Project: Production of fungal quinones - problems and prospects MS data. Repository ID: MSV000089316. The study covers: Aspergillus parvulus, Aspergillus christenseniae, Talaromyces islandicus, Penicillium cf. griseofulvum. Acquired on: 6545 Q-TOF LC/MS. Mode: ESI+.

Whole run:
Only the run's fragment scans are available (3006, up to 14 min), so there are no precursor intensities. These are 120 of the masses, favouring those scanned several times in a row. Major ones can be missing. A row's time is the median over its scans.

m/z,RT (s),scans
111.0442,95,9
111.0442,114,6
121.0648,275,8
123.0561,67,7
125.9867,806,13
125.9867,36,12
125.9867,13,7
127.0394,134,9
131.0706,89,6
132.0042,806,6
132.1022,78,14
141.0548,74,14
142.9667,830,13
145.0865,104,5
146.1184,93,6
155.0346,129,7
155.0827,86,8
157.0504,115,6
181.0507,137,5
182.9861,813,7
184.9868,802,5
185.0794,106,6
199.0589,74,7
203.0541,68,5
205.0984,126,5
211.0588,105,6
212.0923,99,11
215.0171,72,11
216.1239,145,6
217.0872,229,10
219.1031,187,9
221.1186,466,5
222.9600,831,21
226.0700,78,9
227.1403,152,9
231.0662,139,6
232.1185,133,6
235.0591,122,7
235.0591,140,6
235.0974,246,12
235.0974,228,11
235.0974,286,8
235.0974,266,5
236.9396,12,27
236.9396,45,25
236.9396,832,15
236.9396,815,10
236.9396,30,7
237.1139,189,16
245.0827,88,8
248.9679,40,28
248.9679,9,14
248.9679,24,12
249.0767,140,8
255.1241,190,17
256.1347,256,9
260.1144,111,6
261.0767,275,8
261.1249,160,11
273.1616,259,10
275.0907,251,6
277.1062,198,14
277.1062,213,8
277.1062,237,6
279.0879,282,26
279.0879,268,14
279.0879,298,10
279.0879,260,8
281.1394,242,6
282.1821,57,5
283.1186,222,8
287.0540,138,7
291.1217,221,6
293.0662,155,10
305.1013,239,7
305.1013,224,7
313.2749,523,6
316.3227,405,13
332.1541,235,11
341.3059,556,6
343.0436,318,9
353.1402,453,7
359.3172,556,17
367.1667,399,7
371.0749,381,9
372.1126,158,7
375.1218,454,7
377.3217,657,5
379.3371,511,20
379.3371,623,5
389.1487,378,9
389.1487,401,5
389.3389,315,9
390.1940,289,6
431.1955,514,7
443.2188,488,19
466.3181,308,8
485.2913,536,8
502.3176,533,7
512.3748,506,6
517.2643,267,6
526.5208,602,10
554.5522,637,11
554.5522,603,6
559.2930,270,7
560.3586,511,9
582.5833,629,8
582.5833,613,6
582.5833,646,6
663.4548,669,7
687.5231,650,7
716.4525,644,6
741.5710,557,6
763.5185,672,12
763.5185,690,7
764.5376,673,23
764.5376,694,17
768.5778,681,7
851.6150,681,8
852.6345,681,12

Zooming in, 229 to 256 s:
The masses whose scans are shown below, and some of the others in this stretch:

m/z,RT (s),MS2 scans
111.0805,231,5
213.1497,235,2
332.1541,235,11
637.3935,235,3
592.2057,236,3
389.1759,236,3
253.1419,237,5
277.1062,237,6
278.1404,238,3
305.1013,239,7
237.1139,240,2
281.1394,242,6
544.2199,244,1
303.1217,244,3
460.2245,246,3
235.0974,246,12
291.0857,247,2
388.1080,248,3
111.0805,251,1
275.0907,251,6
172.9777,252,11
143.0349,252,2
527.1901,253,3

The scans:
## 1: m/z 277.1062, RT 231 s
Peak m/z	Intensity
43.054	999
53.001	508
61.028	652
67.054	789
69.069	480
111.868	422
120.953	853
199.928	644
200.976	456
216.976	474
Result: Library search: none. No confident formula. Small ions: 69.069 C5H9+, 67.054 C5H7+, 61.028 C2H5O2+, 43.054 C3H7+.

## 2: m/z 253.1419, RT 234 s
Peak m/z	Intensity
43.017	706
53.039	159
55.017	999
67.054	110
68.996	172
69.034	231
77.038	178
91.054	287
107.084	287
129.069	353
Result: C12H22NaO4+; most likely C12H22O4 as [M+Na]+. No structure assigned. (p = 0.70).
Peak formulas, by exact mass:
- 129.069 = C10H9+
- 91.054 = C7H7+
- 77.038 = C6H5+
- 69.034 = C4H5O+
- 67.054 = C5H7+
- 55.017 = C3H3O+
- 53.039 = C4H5+
- 43.017 = C2H3O+

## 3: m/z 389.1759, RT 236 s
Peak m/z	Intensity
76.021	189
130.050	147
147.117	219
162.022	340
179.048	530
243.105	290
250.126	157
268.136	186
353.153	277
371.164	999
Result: C17H29N2O6S+; most likely C17H28N2O6S as [M+H]+. No structure assigned. (p = 0.83).
Peak formulas, by exact mass:
- 371.164 = C17H27N2O5S+ loss of H2O
- 353.153 = C17H25N2O4S+ loss of 2 H2O
- 268.136 = C14H22NO2S+
- 250.126 = C14H20NOS+
- 243.105 = C12H19O3S+
- 162.022 = C5H8NO3S+
- 147.117 = C11H15+
- 130.050 = C5H8NO3+
- 76.021 = C2H6NS+

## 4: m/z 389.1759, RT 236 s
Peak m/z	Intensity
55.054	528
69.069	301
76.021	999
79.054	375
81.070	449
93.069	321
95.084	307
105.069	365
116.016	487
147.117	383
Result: C17H29N2O6S+; most likely C17H28N2O6S as [M+H]+. No structure assigned. A better scan would help confirm this. (p = 0.80).
Peak formulas, by exact mass:
- 147.117 = C11H15+
- 116.016 = C4H6NOS+
- 105.069 = C8H9+
- 95.084 = C7H11+
- 93.069 = C7H9+
- 81.070 = C6H9+
- 79.054 = C6H7+
- 76.021 = C2H6NS+
- 69.069 = C5H9+
- 55.054 = C4H7+

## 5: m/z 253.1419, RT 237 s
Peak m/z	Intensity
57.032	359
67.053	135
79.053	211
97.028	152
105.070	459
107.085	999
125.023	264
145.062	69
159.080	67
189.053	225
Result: Ion formula probably C12H22NaO4+. A better scan would help confirm this. (p = 0.83).
Peak formulas, by exact mass:
- 107.085 = C8H11+
- 105.070 = C8H9+
- 97.028 = C5H5O2+
- 79.053 = C6H7+
- 67.053 = C5H7+
- 57.032 = C3H5O+

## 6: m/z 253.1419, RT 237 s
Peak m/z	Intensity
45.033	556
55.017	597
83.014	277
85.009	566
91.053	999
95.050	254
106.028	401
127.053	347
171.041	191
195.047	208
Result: Ion formula probably C12H22NaO4+.

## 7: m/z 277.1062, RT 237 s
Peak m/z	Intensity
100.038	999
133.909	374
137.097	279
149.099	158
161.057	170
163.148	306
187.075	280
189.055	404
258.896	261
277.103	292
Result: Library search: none. No confident formula. Small ions: 137.097 C9H13O+, 100.038 C4H6NO2+.

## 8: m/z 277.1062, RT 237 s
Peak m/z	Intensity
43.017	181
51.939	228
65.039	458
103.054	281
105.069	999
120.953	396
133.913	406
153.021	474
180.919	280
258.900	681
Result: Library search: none. No confident formula. Small ions: 105.069 C8H9+, 103.054 C8H7+, 65.039 C5H5+, 43.017 C2H3O+.

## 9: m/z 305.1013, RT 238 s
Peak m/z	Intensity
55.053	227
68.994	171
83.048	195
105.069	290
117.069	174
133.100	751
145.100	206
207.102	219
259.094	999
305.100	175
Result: Ion formula probably C14H18NaO6+. This ion alone may not settle the call. (p = 0.87).
Peak formulas, by exact mass:
- 305.100 = precursor
- 259.094 = C13H16NaO4+ loss of CH2O2
- 207.102 = C12H15O3+ loss of C2H3NaO3
- 145.100 = C11H13+
- 133.100 = C10H13+
- 117.069 = C9H9+
- 105.069 = C8H9+
- 83.048 = C5H7O+
- 68.994 = CH2NaO2+
- 55.053 = C4H7+

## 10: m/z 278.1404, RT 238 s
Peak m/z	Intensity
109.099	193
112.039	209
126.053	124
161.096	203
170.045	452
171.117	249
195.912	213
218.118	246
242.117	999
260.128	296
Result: C15H20NO4+; most likely C15H19NO4 as [M+H]+. No structure assigned. (p = 0.88).
Peak formulas, by exact mass:
- 260.128 = C15H18NO3+ loss of H2O
- 242.117 = C15H16NO2+ loss of 2 H2O
- 218.118 = C13H16NO2+ loss of C2H4O2
- 171.117 = C13H15+
- 161.096 = C11H13O+
- 126.053 = C6H8NO2+
- 112.039 = C5H6NO2+
Ranked candidates for C15H19NO4 [M+H]+:
- Pinthunamide, CC(=CC(=O)CC12C(=O)OC3(C)CCC1CC32)C(N)=O 0.25
- Inactone, CC1C=C(C(=O)CC2CC(=O)N=C(O)C2)C(=O)C(C)C1 0.06
- CC=CC=CC=C(C)C(O)=C1C(=O)NC(C(C)O)C1=O (in silico) 0.03
- other 0.66

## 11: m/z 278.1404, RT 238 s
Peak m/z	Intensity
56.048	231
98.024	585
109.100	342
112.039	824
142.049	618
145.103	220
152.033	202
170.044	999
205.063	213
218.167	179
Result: C15H20NO4+; most likely C15H19NO4 as [M+H]+. No structure assigned. (p = 0.80).
Peak formulas, by exact mass:
- 170.044 = C7H8NO4+
- 152.033 = C7H6NO3+
- 142.049 = C6H8NO3+
- 112.039 = C5H6NO2+
- 109.100 = C8H13+
- 98.024 = C4H4NO2+
- 56.048 = C3H6N+

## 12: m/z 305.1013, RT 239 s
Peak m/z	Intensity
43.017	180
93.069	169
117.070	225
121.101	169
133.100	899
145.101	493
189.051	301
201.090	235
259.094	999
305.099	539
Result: The ion is C14H18NaO6+. This ion alone may not settle the call. (p = 0.95).
Peak formulas, by exact mass:
- 305.099 = precursor
- 259.094 = C13H16NaO4+ loss of CH2O2
- 201.090 = C13H13O2+
- 189.051 = C9H10NaO3+
- 145.101 = C11H13+
- 133.100 = C10H13+
- 121.101 = C9H13+
- 117.070 = C9H9+
- 93.069 = C7H9+
- 43.017 = C2H3O+

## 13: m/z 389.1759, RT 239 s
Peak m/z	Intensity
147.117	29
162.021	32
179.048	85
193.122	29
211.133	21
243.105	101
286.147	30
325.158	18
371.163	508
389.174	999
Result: C17H29N2O6S+; most likely C17H28N2O6S as [M+H]+. No structure assigned. (p = 0.85).
Peak formulas, by exact mass:
- 389.174 = precursor
- 371.163 = C17H27N2O5S+ loss of H2O
- 286.147 = C14H24NO3S+
- 243.105 = C12H19O3S+
- 211.133 = C12H19O3+
- 193.122 = C12H17O2+
- 162.021 = C5H8NO3S+
- 147.117 = C11H15+

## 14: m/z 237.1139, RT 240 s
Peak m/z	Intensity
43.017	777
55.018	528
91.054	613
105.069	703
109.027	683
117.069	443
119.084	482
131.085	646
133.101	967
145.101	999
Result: The ion is C13H17O4+. (p = 0.98).
Peak formulas, by exact mass:
- 145.101 = C11H13+ loss of C2H4O4
- 133.101 = C10H13+
- 131.085 = C10H11+
- 119.084 = C9H11+
- 117.069 = C9H9+
- 109.027 = C6H5O2+
- 105.069 = C8H9+
- 91.054 = C7H7+
- 55.018 = C3H3O+
- 43.017 = C2H3O+

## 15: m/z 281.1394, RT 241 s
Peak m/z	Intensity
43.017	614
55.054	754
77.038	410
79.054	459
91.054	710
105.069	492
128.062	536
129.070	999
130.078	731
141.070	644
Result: The ion is C15H21O5+. (p = 0.99).
Peak formulas, by exact mass:
- 141.070 = C11H9+
- 130.078 = C10H10+•
- 129.070 = C10H9+
- 128.062 = C10H8+•
- 105.069 = C8H9+
- 91.054 = C7H7+
- 79.054 = C6H7+
- 77.038 = C6H5+
- 55.054 = C4H7+
- 43.017 = C2H3O+

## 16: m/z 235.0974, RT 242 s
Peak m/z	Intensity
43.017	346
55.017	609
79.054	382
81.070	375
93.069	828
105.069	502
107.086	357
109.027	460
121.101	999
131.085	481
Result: C13H15O4+; most likely C13H14O4 as [M+H]+. No structure assigned. (p = 0.90).
Peak formulas, by exact mass:
- 131.085 = C10H11+
- 121.101 = C9H13+
- 109.027 = C6H5O2+
- 107.086 = C8H11+
- 105.069 = C8H9+
- 93.069 = C7H9+
- 81.070 = C6H9+
- 79.054 = C6H7+
- 55.017 = C3H3O+
- 43.017 = C2H3O+
Ranked candidates for C13H14O4 [M+H]+:
- O=C(CO)C1=COC=C(CC2=CC=CCC2)O1 0.14
- Chojalactone C, C=C1COC(=O)C1(O)C(=O)C=CC=CC=CC 0.03
- other 0.83

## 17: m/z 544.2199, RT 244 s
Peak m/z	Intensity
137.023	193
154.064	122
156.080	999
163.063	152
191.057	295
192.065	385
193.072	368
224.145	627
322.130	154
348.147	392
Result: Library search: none. No confident formula. Small ions: 156.080 C11H10N+.

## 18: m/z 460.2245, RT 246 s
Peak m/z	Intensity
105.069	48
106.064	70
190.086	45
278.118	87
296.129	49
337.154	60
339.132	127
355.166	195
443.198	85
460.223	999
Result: C27H30N3O4+; most likely C27H29N3O4 as [M+H]+. No structure assigned. (p = 0.83).
Peak formulas, by exact mass:
- 460.223 = precursor
- 443.198 = C27H27N2O4+ loss of NH3
- 339.132 = C19H19N2O4+
- 337.154 = C20H21N2O3+
- 278.118 = C18H16NO2+
- 190.086 = C11H12NO2+
- 106.064 = C7H8N+
- 105.069 = C8H9+
Ranked candidates for C27H29N3O4 [M+H]+:
- NC(CC(=O)NC(CC(=O)NC(CC(=O)O)c1ccccc1)c1ccccc1)c1ccccc1 (in silico) 0.17
- other 0.83

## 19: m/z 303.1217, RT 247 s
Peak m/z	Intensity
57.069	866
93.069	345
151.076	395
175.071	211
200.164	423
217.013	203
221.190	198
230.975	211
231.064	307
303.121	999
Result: Ion formula probably C15H20NaO5+.

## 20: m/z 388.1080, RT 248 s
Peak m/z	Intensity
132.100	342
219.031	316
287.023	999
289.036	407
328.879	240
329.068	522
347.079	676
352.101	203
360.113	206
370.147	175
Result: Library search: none. Candidate ion formulas, none certain: C16H22NO8S+, score 0.19.

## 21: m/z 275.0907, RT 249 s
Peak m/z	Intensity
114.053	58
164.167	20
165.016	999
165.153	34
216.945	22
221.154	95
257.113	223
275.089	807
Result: Ion formula probably C13H16NaO5+. A better scan would help confirm this. (p = 0.66).
Peak formulas, by exact mass:
- 275.089 = precursor
- 165.016 = C6H6NaO4+

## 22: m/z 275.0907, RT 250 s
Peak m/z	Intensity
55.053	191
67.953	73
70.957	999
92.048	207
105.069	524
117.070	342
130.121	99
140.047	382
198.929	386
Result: Ion formula probably C13H16NaO5+. A better scan would help confirm this.

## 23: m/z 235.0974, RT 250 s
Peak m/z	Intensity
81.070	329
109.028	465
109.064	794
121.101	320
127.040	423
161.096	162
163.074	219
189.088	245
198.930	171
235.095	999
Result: C13H15O4+; most likely C13H14O4 as [M+H]+. No structure assigned. (p = 0.72).
Peak formulas, by exact mass:
- 235.095 = precursor
- 163.074 = C10H11O2+ loss of C3H4O2
- 161.096 = C11H13O+ loss of C2H2O3
- 121.101 = C9H13+
- 109.064 = C7H9O+
- 109.028 = C6H5O2+
- 81.070 = C6H9+

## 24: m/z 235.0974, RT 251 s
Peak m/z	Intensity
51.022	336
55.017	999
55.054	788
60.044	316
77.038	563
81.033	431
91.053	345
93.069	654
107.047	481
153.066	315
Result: [M+H]+ of C13H14O4; best candidate, uncertain: 2-phenyl-4,4a,8,8a-tetrahydropyrano[3,2-d][1,3]dioxin-8-ol, OC1C=COC2COC(c3ccccc3)OC12. (p = 0.54).
Peak formulas, by exact mass:
- 93.069 = C7H9+
- 81.033 = C5H5O+
- 77.038 = C6H5+
- 55.054 = C4H7+
- 55.017 = C3H3O+
- 51.022 = C4H3+
Ranked candidates for C13H14O4 [M+H]+:
- 2-phenyl-4,4a,8,8a-tetrahydropyrano[3,2-d][1,3]dioxin-8-ol, OC1C=COC2COC(c3ccccc3)OC12 0.54
- [6-(cyclohexa-1,3-dien-1-ylmethyl)-1,4-dioxin-2-yl] acetate, CC(=O)OC1=COC=C(CC2=CC=CCC2)O1 0.10
- O=C(CO)C1=COC=C(CC2=CC=CCC2)O1 0.09
- other 0.27

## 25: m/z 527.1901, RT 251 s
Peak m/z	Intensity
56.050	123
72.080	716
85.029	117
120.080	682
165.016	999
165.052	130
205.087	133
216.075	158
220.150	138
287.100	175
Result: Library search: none. No confident formula. Small ions: 120.080 C8H10N+, 85.029 C4H5O2+, 72.080 C4H10N+, 56.050 C3H6N+. Often a marker: 120.080 (phenylalanine immonium); isomers are possible.

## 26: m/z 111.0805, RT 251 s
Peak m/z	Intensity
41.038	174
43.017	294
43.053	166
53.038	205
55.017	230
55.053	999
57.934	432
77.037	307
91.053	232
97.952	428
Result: C7H11O+; most likely C7H10O as [M+H]+. No structure assigned. (p = 0.73).
Peak formulas, by exact mass:
- 77.037 = C6H5+
- 55.053 = C4H7+ loss of C3H4O
- 55.017 = C3H3O+ loss of C4H8
- 53.038 = C4H5+ loss of C3H6O
- 43.017 = C2H3O+ loss of C5H8
- 41.038 = C3H5+ loss of C4H6O

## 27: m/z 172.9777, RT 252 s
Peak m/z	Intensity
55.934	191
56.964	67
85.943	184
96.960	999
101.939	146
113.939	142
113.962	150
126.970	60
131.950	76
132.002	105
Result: Likely inorganic or metal-containing ion. (p = 0.80)

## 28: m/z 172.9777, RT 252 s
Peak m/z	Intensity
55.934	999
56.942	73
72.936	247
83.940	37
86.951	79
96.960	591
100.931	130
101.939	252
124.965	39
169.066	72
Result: Likely inorganic or metal-containing ion. (p = 0.80)

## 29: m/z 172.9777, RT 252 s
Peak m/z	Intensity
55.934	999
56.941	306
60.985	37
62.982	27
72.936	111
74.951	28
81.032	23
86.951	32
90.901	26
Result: Likely inorganic or metal-containing ion. (p = 0.80)

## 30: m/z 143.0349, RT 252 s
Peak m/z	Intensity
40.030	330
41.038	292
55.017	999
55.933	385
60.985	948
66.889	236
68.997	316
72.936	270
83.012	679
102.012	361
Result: Ion formula probably C6H7O4+. (p = 0.74).
Peak formulas, by exact mass:
- 83.012 = C4H3O2+ loss of C2H4O2
- 68.997 = C3HO2+ loss of C3H6O2
- 55.017 = C3H3O+ loss of C3H4O3
- 41.038 = C3H5+

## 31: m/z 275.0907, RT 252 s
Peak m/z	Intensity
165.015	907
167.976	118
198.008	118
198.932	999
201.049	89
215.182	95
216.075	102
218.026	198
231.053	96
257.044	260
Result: Ion formula probably C13H16NaO5+. A better scan would help confirm this. Much of the strong signal is not assigned to this ion.

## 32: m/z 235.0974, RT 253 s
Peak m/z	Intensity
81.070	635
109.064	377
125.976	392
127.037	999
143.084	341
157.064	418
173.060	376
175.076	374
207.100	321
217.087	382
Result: C13H15O4+; most likely C13H14O4 as [M+H]+. No structure assigned. (p = 0.71).
Peak formulas, by exact mass:
- 207.100 = C12H15O3+ loss of CO
- 175.076 = C11H11O2+ loss of C2H4O2
- 157.064 = C11H9O+ loss of C2H6O3
- 143.084 = C11H11+ loss of C2H4O4
- 109.064 = C7H9O+
- 81.070 = C6H9+
Ranked candidates for C13H14O4 [M+H]+:
- O=C1CC2(CO1)CC1OC2C2C3C=CC(O3)C12 0.09
- Cc1cc(=O)c2c(o1)C1(CCCC1)CC(=O)O2 0.04
- C=C1C(O)CC2Oc3cc(C)oc(=O)c3C12C 0.03
- C=C1C(=O)OC2CC(C)C3=CC(=O)OC3CC12 0.03
- other 0.81

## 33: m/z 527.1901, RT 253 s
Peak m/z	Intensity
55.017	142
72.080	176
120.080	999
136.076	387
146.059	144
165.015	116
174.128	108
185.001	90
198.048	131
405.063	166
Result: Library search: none. No confident formula. Small ions: 174.128 C12H16N+, 136.076 C8H10NO+, 120.080 C8H10N+, 72.080 C4H10N+, 55.017 C3H3O+. Often a marker: 136.076 (tyrosine immonium), 120.080 (phenylalanine immonium); isomers are possible.

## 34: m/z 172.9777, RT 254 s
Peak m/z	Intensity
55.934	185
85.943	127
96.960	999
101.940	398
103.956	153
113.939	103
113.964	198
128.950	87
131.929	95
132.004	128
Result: Likely inorganic or metal-containing ion. (p = 0.80)

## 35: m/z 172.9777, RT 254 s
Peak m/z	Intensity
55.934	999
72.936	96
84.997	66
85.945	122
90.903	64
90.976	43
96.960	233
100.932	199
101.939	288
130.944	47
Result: Likely inorganic or metal-containing ion. (p = 0.80)

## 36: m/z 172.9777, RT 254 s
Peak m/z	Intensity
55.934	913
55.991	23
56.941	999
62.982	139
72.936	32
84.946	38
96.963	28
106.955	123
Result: Likely inorganic or metal-containing ion. (p = 0.80)

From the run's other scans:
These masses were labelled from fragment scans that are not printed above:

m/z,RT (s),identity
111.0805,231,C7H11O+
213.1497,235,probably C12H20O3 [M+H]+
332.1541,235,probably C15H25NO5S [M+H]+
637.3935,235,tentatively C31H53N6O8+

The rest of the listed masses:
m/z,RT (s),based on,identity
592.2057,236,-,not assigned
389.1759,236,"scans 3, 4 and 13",probably C17H28N2O6S [M+H]+
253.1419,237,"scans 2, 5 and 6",probably C12H22O4 [M+Na]+
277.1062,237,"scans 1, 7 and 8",not assigned
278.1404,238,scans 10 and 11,probably C15H19NO4 [M+H]+
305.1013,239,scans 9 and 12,tentatively C14H18NaO6+
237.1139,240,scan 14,C13H17O4+
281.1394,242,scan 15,C15H21O5+
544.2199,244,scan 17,not assigned
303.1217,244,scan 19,tentatively C15H20NaO5+
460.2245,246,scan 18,probably C27H29N3O4 [M+H]+
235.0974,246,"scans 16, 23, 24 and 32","tentatively 2-phenyl-4,4a,8,8a-tetrahydropyrano[3,2-d][1,3]dioxin-8-ol, C13H14O4 [M+H]+"
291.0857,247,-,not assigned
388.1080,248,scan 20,not assigned
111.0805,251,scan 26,probably C7H10O [M+H]+
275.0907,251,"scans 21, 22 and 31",tentatively C13H16NaO5+
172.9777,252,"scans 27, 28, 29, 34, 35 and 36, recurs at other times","probably an inorganic or metal-containing ion (perhaps background, or a peak's tail)"
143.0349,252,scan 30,tentatively C6H7O4+
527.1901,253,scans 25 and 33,not assigned